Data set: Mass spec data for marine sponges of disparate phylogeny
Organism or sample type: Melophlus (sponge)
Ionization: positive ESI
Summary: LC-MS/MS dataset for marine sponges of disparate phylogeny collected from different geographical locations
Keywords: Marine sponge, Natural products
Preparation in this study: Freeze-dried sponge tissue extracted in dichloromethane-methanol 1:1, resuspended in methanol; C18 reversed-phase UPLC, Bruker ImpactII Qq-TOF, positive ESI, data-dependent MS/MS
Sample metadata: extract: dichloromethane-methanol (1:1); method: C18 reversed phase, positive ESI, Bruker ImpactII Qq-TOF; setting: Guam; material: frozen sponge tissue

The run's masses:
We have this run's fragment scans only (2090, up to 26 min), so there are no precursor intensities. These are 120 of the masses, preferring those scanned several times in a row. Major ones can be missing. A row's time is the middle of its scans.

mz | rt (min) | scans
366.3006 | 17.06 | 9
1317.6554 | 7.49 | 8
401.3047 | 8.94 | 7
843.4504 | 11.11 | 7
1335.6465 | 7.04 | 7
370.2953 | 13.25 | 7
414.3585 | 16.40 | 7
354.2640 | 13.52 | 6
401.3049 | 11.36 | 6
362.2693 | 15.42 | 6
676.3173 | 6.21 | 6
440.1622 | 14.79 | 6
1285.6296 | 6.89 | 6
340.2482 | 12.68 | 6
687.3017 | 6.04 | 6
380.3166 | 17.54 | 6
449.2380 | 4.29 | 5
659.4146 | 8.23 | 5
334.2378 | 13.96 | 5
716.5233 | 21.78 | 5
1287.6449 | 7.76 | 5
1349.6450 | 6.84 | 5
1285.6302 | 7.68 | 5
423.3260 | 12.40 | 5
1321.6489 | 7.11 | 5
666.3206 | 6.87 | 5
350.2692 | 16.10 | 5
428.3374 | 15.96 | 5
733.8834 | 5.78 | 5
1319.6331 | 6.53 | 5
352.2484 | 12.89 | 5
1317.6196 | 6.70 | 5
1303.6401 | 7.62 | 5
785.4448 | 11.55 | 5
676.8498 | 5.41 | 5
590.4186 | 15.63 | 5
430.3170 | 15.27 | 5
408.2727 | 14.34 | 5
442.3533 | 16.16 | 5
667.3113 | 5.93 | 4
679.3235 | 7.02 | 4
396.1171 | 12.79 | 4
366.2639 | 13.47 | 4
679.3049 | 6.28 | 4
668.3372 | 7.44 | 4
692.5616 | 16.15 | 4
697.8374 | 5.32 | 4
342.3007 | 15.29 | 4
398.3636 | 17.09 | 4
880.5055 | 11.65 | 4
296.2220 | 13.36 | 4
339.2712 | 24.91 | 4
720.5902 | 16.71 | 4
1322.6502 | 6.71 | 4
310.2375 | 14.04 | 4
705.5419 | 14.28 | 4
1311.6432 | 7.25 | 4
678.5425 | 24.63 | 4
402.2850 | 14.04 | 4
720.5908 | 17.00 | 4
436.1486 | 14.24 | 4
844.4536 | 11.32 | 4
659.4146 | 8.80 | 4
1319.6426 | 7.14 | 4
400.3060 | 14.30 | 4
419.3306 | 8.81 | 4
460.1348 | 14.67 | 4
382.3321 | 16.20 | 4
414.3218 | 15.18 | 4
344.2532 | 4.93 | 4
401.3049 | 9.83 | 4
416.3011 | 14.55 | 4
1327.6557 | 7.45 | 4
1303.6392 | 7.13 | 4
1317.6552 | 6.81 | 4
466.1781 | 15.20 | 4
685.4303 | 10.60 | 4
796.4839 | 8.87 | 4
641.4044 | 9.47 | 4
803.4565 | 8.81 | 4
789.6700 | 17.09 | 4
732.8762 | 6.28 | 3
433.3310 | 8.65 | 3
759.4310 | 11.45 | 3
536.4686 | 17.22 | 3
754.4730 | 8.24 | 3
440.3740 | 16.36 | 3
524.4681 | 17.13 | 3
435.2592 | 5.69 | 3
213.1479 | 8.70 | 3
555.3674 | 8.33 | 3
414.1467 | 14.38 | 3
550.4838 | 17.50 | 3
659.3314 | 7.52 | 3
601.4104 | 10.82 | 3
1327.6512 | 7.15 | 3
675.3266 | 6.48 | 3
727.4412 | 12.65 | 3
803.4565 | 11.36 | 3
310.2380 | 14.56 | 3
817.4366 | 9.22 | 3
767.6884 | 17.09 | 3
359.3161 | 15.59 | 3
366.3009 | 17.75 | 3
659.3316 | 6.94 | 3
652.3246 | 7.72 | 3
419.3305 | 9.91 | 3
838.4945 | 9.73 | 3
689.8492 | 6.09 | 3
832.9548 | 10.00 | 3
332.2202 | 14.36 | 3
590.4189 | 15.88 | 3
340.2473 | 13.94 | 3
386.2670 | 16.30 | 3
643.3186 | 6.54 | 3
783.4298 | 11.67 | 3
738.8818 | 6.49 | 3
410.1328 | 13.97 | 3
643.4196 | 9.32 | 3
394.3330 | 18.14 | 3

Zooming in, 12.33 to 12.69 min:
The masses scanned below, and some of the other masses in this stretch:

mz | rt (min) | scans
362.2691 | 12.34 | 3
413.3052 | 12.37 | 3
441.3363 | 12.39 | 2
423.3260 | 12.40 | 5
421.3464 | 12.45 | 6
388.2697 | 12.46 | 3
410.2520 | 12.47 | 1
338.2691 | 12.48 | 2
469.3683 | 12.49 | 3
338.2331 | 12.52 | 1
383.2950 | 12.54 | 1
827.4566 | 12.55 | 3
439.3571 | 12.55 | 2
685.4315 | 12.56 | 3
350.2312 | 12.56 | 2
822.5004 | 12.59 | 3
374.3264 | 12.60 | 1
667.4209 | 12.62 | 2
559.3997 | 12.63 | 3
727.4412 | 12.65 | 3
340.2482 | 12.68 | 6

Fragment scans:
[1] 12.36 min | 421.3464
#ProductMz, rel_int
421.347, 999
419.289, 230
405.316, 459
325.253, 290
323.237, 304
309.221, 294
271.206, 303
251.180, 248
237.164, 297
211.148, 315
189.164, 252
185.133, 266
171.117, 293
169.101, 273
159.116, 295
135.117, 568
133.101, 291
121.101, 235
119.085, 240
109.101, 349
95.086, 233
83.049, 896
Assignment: Ion formula probably C30H45O+. (p = 0.60).
Chance of each structure for C30H44O [M+H]+: Cc1cccc(C)c1CC(C)C1CCC2C3CC=C4CC(O)CCC4(C)C3CCC12C (0.20) | something else (0.80)
Fragment ions: m/z 421.347 precursor | m/z 405.316 C29H41O+ (loss of CH4) | m/z 325.253 C23H33O+ (loss of C7H12) | m/z 323.237 C23H31O+ (loss of C7H14) | m/z 309.221 C22H29O+ | m/z 271.206 C19H27O+ | m/z 251.180 C19H23+ | m/z 237.164 C18H21+ | m/z 211.148 C16H19+ | m/z 189.164 C14H21+ | m/z 185.133 C14H17+ | m/z 171.117 C13H15+ | m/z 169.101 C13H13+ | m/z 159.116 C12H15+ | m/z 135.117 C10H15+ | m/z 133.101 C10H13+ | m/z 121.101 C9H13+ | m/z 119.085 C9H11+ | m/z 109.101 C8H13+ | m/z 95.086 C7H11+ | m/z 83.049 C5H7O+

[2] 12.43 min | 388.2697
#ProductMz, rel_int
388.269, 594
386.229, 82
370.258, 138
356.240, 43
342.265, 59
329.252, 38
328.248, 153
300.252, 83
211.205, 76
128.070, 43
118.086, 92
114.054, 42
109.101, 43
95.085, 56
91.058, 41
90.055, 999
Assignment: Likely formula C20H37NO6 ([M+H]+, ion C20H38NO6+). (p = 0.92).
Fragment ions: m/z 388.269 precursor | m/z 370.258 C20H36NO5+ (loss of H2O) | m/z 356.240 C19H34NO5+ (loss of CH4O) | m/z 342.265 C19H36NO4+ (loss of CH2O2) | m/z 328.248 C18H34NO4+ (loss of C2H4O2) | m/z 300.252 C17H34NO3+ (loss of C3H4O3) | m/z 211.205 C14H27O+ | m/z 128.070 C6H10NO2+ | m/z 118.086 C5H12NO2+ | m/z 114.054 C5H8NO2+ | m/z 109.101 C8H13+ | m/z 95.085 C7H11+ | m/z 90.055 C3H8NO2+

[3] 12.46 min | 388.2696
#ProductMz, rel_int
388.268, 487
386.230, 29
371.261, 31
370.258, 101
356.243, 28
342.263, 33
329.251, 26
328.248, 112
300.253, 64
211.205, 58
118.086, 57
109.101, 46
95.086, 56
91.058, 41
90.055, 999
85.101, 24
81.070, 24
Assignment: Likely formula C20H37NO6 ([M+H]+, ion C20H38NO6+). (p = 0.92).
Fragment ions: m/z 388.268 precursor | m/z 370.258 C20H36NO5+ (loss of H2O) | m/z 328.248 C18H34NO4+ (loss of C2H4O2) | m/z 300.253 C17H34NO3+ (loss of C3H4O3) | m/z 211.205 C14H27O+ | m/z 118.086 C5H12NO2+ | m/z 109.101 C8H13+ | m/z 95.086 C7H11+ | m/z 90.055 C3H8NO2+

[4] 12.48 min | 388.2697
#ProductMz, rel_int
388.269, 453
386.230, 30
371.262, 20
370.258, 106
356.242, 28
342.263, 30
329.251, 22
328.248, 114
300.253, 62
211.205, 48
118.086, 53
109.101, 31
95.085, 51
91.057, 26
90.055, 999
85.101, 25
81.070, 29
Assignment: Likely formula C20H37NO6 ([M+H]+, ion C20H38NO6+). (p = 0.92).
Fragment ions: m/z 388.269 precursor | m/z 370.258 C20H36NO5+ (loss of H2O) | m/z 328.248 C18H34NO4+ (loss of C2H4O2) | m/z 300.253 C17H34NO3+ (loss of C3H4O3) | m/z 211.205 C14H27O+ | m/z 118.086 C5H12NO2+ | m/z 95.085 C7H11+ | m/z 90.055 C3H8NO2+

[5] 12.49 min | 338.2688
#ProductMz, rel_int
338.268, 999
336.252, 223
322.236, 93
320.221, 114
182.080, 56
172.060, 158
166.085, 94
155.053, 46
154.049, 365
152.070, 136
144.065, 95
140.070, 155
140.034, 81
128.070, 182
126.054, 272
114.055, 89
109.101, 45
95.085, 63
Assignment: Likely CCCCCCCCCCCCCC(=O)c1c(O)c(C)n(C)c1O or a close isomer (C20H35NO3, [M+H]+). (p = 0.72).
Chance of each structure for C20H35NO3 [M+H]+: CCCCCCCCCCCCCC(=O)c1c(O)c(C)n(C)c1O (0.18) | CC(C)CCCCCCCCCCC(O)=C1C(=O)C(C)N(C)C1=O (in silico) (0.07) | 3-(1-hydroxypentadecylidene)-1-methylpyrrolidine-2,4-dione, CCCCCCCCCCCCCCC(O)=C1C(=O)CN(C)C1=O (0.05) | CCC(C)CCCCCCCCCCC(O)=C1C(=O)CN(C)C1=O (0.04) | something else (0.66)
Fragment ions: m/z 338.268 precursor | m/z 322.236 C19H32NO3+ (loss of CH4) | m/z 182.080 C9H12NO3+ | m/z 166.085 C9H12NO2+ | m/z 154.049 C7H8NO3+ | m/z 152.070 C8H10NO2+ | m/z 144.065 C6H10NO3+ | m/z 140.070 C7H10NO2+ | m/z 140.034 C6H6NO3+ | m/z 128.070 C6H10NO2+ | m/z 114.055 C5H8NO2+ | m/z 109.101 C8H13+ | m/z 95.085 C7H11+

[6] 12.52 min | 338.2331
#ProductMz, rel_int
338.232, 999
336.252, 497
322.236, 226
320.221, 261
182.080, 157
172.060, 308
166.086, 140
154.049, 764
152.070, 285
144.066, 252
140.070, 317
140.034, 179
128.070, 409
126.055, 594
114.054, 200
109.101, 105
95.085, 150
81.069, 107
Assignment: Likely formula C19H31NO4 ([M+H]+, ion C19H32NO4+). (p = 0.85).
Fragment ions: m/z 338.232 precursor | m/z 320.221 C19H30NO3+ (loss of H2O) | m/z 182.080 C9H12NO3+ | m/z 172.060 C7H10NO4+ | m/z 166.086 C9H12NO2+ | m/z 154.049 C7H8NO3+ | m/z 152.070 C8H10NO2+ | m/z 144.066 C6H10NO3+ | m/z 140.070 C7H10NO2+ | m/z 140.034 C6H6NO3+ | m/z 128.070 C6H10NO2+ | m/z 114.054 C5H8NO2+ | m/z 109.101 C8H13+ | m/z 95.085 C7H11+ | m/z 81.069 C6H9+

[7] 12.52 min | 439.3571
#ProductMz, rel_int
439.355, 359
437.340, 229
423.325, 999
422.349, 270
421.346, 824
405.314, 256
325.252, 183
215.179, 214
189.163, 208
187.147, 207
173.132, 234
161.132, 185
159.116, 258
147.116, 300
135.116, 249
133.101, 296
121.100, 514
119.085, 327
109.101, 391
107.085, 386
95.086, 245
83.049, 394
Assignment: Composition C30H47O2+; not identified further. (p = 1.00).
Fragment ions: m/z 439.355 precursor | m/z 423.325 C29H43O2+ (loss of CH4) | m/z 421.346 C30H45O+ (loss of H2O) | m/z 405.314 C29H41O+ | m/z 325.252 C23H33O+ | m/z 215.179 C16H23+ | m/z 189.163 C14H21+ | m/z 187.147 C14H19+ | m/z 173.132 C13H17+ | m/z 161.132 C12H17+ | m/z 159.116 C12H15+ | m/z 147.116 C11H15+ | m/z 135.116 C10H15+ | m/z 133.101 C10H13+ | m/z 121.100 C9H13+ | m/z 119.085 C9H11+ | m/z 109.101 C8H13+ | m/z 107.085 C8H11+ | m/z 95.086 C7H11+ | m/z 83.049 C5H7O+

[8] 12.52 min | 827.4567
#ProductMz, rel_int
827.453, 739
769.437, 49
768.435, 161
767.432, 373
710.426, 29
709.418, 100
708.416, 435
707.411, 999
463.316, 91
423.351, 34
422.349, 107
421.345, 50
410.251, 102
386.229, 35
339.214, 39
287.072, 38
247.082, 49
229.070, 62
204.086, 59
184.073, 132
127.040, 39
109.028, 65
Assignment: Likely formula C44H68O13 ([M+Na]+, ion C44H68NaO13+). (p = 0.97). Likely class: Prenol lipids.
Fragment ions: m/z 827.453 precursor | m/z 767.432 C42H64NaO11+ (loss of C2H4O2) | m/z 247.082 C10H15O7+ | m/z 109.028 C6H5O2+

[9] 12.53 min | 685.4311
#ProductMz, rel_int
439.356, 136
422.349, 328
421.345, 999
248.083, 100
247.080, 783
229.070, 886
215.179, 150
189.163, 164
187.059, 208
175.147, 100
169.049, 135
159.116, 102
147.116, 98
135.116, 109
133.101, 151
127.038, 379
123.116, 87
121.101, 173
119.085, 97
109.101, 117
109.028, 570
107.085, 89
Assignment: Composition C40H61O9+; not identified further. (p = 0.93).
Fragment ions: m/z 439.356 C30H47O2+ | m/z 421.345 C30H45O+ | m/z 247.080 C10H15O7+ | m/z 229.070 C10H13O6+ | m/z 215.179 C16H23+ | m/z 189.163 C14H21+ | m/z 187.059 C8H11O5+ | m/z 175.147 C13H19+ | m/z 169.049 C8H9O4+ | m/z 159.116 C12H15+ | m/z 147.116 C11H15+ | m/z 135.116 C10H15+ | m/z 133.101 C10H13+ | m/z 127.038 C6H7O3+ | m/z 123.116 C9H15+ | m/z 121.101 C9H13+ | m/z 119.085 C9H11+ | m/z 109.101 C8H13+ | m/z 109.028 C6H5O2+ | m/z 107.085 C8H11+

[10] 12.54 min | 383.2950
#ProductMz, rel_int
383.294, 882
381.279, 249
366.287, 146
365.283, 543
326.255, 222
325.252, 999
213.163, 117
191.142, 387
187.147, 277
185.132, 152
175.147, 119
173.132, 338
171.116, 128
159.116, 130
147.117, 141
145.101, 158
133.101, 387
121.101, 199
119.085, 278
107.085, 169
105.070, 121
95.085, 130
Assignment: Composition C26H39O2+; not identified further. (p = 0.98). Likely class: Steroids and steroid derivatives.
Fragment ions: m/z 383.294 precursor | m/z 365.283 C26H37O+ (loss of H2O) | m/z 325.252 C23H33O+ (loss of C3H6O) | m/z 213.163 C16H21+ | m/z 191.142 C13H19O+ | m/z 187.147 C14H19+ | m/z 185.132 C14H17+ | m/z 175.147 C13H19+ | m/z 173.132 C13H17+ | m/z 171.116 C13H15+ | m/z 159.116 C12H15+ | m/z 147.117 C11H15+ | m/z 145.101 C11H13+ | m/z 133.101 C10H13+ | m/z 121.101 C9H13+ | m/z 119.085 C9H11+ | m/z 107.085 C8H11+ | m/z 105.070 C8H9+ | m/z 95.085 C7H11+

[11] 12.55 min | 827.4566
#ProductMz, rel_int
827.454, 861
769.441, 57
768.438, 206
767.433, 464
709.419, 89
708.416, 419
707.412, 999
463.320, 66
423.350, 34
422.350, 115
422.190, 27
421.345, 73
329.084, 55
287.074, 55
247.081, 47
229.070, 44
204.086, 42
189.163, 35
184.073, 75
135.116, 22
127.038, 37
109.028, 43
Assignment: Likely formula C44H68O13 ([M+Na]+, ion C44H68NaO13+). (p = 0.98). Likely class: Prenol lipids.
Fragment ions: m/z 827.454 precursor | m/z 767.433 C42H64NaO11+ (loss of C2H4O2) | m/z 247.081 C10H15O7+ | m/z 109.028 C6H5O2+

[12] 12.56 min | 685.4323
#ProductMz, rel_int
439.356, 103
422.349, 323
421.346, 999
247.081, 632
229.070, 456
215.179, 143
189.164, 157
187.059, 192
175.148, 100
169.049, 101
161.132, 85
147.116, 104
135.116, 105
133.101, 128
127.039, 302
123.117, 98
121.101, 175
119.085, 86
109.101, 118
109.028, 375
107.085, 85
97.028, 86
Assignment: Composition C40H61O9+; not identified further. (p = 0.93).
Fragment ions: m/z 439.356 C30H47O2+ | m/z 421.346 C30H45O+ | m/z 247.081 C10H15O7+ | m/z 229.070 C10H13O6+ | m/z 215.179 C16H23+ | m/z 189.164 C14H21+ | m/z 187.059 C8H11O5+ | m/z 175.148 C13H19+ | m/z 169.049 C8H9O4+ | m/z 161.132 C12H17+ | m/z 147.116 C11H15+ | m/z 135.116 C10H15+ | m/z 133.101 C10H13+ | m/z 127.039 C6H7O3+ | m/z 123.117 C9H15+ | m/z 121.101 C9H13+ | m/z 119.085 C9H11+ | m/z 109.101 C8H13+ | m/z 109.028 C6H5O2+ | m/z 107.085 C8H11+ | m/z 97.028 C5H5O2+

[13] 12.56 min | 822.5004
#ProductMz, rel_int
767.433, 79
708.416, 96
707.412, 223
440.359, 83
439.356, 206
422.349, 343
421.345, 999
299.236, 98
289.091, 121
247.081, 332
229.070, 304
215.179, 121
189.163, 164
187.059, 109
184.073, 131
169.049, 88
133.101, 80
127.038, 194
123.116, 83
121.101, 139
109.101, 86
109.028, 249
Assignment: Comes out with scan 8, and the two masses fit one molecule, C44H68O13, as [M+Na]+ there and [M+NH4]+ here. The ion is then C44H72NO13+.
Fragment ions: m/z 707.412 C42H59O9+ | m/z 439.356 C30H47O2+ | m/z 421.345 C30H45O+ | m/z 299.236 C21H31O+ | m/z 289.091 C12H17O8+ | m/z 247.081 C10H15O7+ | m/z 229.070 C10H13O6+ | m/z 215.179 C16H23+ | m/z 189.163 C14H21+ | m/z 187.059 C8H11O5+ | m/z 169.049 C8H9O4+ | m/z 133.101 C10H13+ | m/z 127.038 C6H7O3+ | m/z 123.116 C9H15+ | m/z 121.101 C9H13+ | m/z 109.101 C8H13+ | m/z 109.028 C6H5O2+

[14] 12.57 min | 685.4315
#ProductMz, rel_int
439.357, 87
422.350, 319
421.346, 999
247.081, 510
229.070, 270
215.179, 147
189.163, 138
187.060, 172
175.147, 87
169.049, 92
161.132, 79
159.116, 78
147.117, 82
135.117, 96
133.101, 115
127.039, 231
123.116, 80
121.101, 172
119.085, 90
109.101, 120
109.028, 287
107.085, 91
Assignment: Composition C40H61O9+; not identified further. (p = 0.93).
Fragment ions: m/z 439.357 C30H47O2+ | m/z 421.346 C30H45O+ | m/z 247.081 C10H15O7+ | m/z 229.070 C10H13O6+ | m/z 215.179 C16H23+ | m/z 189.163 C14H21+ | m/z 187.060 C8H11O5+ | m/z 175.147 C13H19+ | m/z 169.049 C8H9O4+ | m/z 161.132 C12H17+ | m/z 159.116 C12H15+ | m/z 147.117 C11H15+ | m/z 135.117 C10H15+ | m/z 133.101 C10H13+ | m/z 127.039 C6H7O3+ | m/z 123.116 C9H15+ | m/z 121.101 C9H13+ | m/z 119.085 C9H11+ | m/z 109.101 C8H13+ | m/z 109.028 C6H5O2+ | m/z 107.085 C8H11+

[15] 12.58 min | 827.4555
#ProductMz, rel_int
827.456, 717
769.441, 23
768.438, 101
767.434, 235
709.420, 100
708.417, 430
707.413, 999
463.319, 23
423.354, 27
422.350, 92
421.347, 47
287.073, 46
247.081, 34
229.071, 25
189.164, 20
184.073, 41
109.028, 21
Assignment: Likely formula C44H68O13 ([M+Na]+, ion C44H68NaO13+). (p = 0.98). Likely class: Prenol lipids.
Fragment ions: m/z 827.456 precursor | m/z 767.434 C42H64NaO11+ (loss of C2H4O2)

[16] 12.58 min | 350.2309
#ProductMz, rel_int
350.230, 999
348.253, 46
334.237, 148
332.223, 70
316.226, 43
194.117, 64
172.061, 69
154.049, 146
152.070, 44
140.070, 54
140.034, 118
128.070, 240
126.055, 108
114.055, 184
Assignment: Ion formula probably C18H33NNaO4+. (p = 0.51).
Fragment ions: m/z 350.230 precursor | m/z 194.117 C11H16NO2+ | m/z 172.061 C7H10NO4+ | m/z 154.049 C7H8NO3+ | m/z 152.070 C8H10NO2+ | m/z 140.070 C7H10NO2+ | m/z 140.034 C6H6NO3+ | m/z 128.070 C6H10NO2+ | m/z 114.055 C5H8NO2+

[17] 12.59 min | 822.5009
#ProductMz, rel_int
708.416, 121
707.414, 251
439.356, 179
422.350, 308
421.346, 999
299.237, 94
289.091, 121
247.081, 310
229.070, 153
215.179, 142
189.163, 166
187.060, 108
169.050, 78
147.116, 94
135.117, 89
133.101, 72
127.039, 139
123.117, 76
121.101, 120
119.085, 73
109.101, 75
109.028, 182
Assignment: Comes out with scan 8, and the two masses fit one molecule, C44H68O13, as [M+Na]+ there and [M+NH4]+ here. The ion is then C44H72NO13+.
Fragment ions: m/z 707.414 C42H59O9+ | m/z 439.356 C30H47O2+ | m/z 421.346 C30H45O+ | m/z 299.237 C21H31O+ | m/z 289.091 C12H17O8+ | m/z 247.081 C10H15O7+ | m/z 229.070 C10H13O6+ | m/z 215.179 C16H23+ | m/z 189.163 C14H21+ | m/z 187.060 C8H11O5+ | m/z 169.050 C8H9O4+ | m/z 147.116 C11H15+ | m/z 135.117 C10H15+ | m/z 133.101 C10H13+ | m/z 127.039 C6H7O3+ | m/z 123.117 C9H15+ | m/z 121.101 C9H13+ | m/z 119.085 C9H11+ | m/z 109.101 C8H13+ | m/z 109.028 C6H5O2+

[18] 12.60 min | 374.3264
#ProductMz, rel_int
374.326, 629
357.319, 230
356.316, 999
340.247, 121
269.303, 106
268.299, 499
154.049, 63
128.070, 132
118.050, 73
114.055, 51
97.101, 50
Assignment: Likely formula C21H43NO4 ([M+H]+, ion C21H44NO4+). (p = 0.95).
Fragment ions: m/z 374.326 precursor | m/z 356.316 C21H42NO3+ (loss of H2O) | m/z 268.299 C18H38N+ | m/z 128.070 C6H10NO2+ | m/z 118.050 C4H8NO3+ | m/z 114.055 C5H8NO2+ | m/z 97.101 C7H13+

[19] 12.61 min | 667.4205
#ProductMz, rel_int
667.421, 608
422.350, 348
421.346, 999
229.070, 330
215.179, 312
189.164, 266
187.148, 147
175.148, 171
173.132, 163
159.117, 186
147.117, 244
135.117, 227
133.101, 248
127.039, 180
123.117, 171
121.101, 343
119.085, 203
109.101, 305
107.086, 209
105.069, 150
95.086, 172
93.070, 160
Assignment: Ion formula probably C40H59O8+. This ion alone may not settle the call. (p = 0.85).
Fragment ions: m/z 667.421 precursor | m/z 421.346 C30H45O+ | m/z 229.070 C10H13O6+ | m/z 215.179 C16H23+ | m/z 189.164 C14H21+ | m/z 187.148 C14H19+ | m/z 175.148 C13H19+ | m/z 173.132 C13H17+ | m/z 159.117 C12H15+ | m/z 147.117 C11H15+ | m/z 135.117 C10H15+ | m/z 133.101 C10H13+ | m/z 127.039 C6H7O3+ | m/z 123.117 C9H15+ | m/z 121.101 C9H13+ | m/z 119.085 C9H11+ | m/z 109.101 C8H13+ | m/z 107.086 C8H11+ | m/z 105.069 C8H9+ | m/z 95.086 C7H11+ | m/z 93.070 C7H9+

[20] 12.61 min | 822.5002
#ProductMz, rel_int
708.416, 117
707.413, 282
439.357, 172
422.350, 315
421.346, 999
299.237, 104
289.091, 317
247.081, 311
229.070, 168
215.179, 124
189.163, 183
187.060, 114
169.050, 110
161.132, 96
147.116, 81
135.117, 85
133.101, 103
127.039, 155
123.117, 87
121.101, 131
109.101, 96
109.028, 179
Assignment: Appears at about the same time as scan 8, and the two masses fit one molecule, C44H68O13, as [M+Na]+ there and [M+NH4]+ here. So this ion is probably C44H72NO13+.
Fragment ions: m/z 707.413 C42H59O9+ | m/z 439.357 C30H47O2+ | m/z 421.346 C30H45O+ | m/z 299.237 C21H31O+ | m/z 289.091 C12H17O8+ | m/z 247.081 C10H15O7+ | m/z 229.070 C10H13O6+ | m/z 215.179 C16H23+ | m/z 189.163 C14H21+ | m/z 187.060 C8H11O5+ | m/z 169.050 C8H9O4+ | m/z 161.132 C12H17+ | m/z 147.116 C11H15+ | m/z 135.117 C10H15+ | m/z 133.101 C10H13+ | m/z 127.039 C6H7O3+ | m/z 123.117 C9H15+ | m/z 121.101 C9H13+ | m/z 109.101 C8H13+ | m/z 109.028 C6H5O2+

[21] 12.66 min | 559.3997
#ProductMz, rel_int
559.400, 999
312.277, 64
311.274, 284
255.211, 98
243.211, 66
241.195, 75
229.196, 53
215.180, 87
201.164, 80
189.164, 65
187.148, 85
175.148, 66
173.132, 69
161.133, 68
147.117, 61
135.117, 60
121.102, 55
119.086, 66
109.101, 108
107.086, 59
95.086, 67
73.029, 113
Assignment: Ion formula probably C34H55O6+. (p = 0.81).
Fragment ions: m/z 559.400 precursor | m/z 311.274 C23H35+ | m/z 255.211 C19H27+ | m/z 243.211 C18H27+ | m/z 241.195 C18H25+ | m/z 229.196 C17H25+ | m/z 215.180 C16H23+ | m/z 201.164 C15H21+ | m/z 189.164 C14H21+ | m/z 187.148 C14H19+ | m/z 175.148 C13H19+ | m/z 173.132 C13H17+ | m/z 161.133 C12H17+ | m/z 147.117 C11H15+ | m/z 135.117 C10H15+ | m/z 121.102 C9H13+ | m/z 119.086 C9H11+ | m/z 109.101 C8H13+ | m/z 107.086 C8H11+ | m/z 95.086 C7H11+ | m/z 73.029 C3H5O2+

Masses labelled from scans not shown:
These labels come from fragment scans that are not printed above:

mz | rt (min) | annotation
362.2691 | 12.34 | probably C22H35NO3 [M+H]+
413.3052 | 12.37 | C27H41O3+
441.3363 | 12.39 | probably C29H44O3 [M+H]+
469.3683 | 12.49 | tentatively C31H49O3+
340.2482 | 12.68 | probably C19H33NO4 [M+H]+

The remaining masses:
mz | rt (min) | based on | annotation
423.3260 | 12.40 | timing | probably [M+H-H2O]+ of the molecule that gives 441.3363 (C29H44O3)
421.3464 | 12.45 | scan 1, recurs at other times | tentatively C30H45O+ (perhaps background, or a peak's tail)
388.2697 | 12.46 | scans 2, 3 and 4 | probably C20H37NO6 [M+H]+
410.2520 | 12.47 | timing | probably [M+Na]+ of the molecule that gives 388.2697 (C20H37NO6)
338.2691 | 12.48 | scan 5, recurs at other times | likely CCCCCCCCCCCCCC(=O)c1c(O)c(C)n(C)c1O or an isomer, C20H35NO3 [M+H]+ (perhaps background, or a peak's tail)
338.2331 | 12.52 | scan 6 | probably C19H31NO4 [M+H]+
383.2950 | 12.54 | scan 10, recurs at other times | C26H39O2+ (perhaps background, or a peak's tail)
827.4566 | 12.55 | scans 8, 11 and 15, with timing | probably [M+Na]+ of the molecule that gives 822.5004 (C44H68O13)
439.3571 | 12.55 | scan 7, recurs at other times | C30H47O2+ (perhaps background, or a peak's tail)
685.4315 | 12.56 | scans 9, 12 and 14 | C40H61O9+
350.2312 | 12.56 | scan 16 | tentatively C18H33NNaO4+
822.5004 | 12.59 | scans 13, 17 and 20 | probably C44H68O13 [M+NH4]+
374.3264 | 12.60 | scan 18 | probably C21H43NO4 [M+H]+
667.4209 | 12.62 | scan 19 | tentatively C40H59O8+
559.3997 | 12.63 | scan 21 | tentatively C34H55O6+
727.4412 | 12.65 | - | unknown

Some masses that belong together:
- At 12.39 min, 2 masses probably come from one molecule, C29H44O3: 441.3363 [M+H]+ and 423.3260 [M+H-H2O]+.
- At 12.46 min, 2 masses probably come from one molecule, C20H37NO6: 388.2697 [M+H]+ and 410.2520 [M+Na]+.
- At 12.59 min, 2 masses probably come from one molecule, C44H68O13: 822.5004 [M+NH4]+ and 827.4566 [M+Na]+.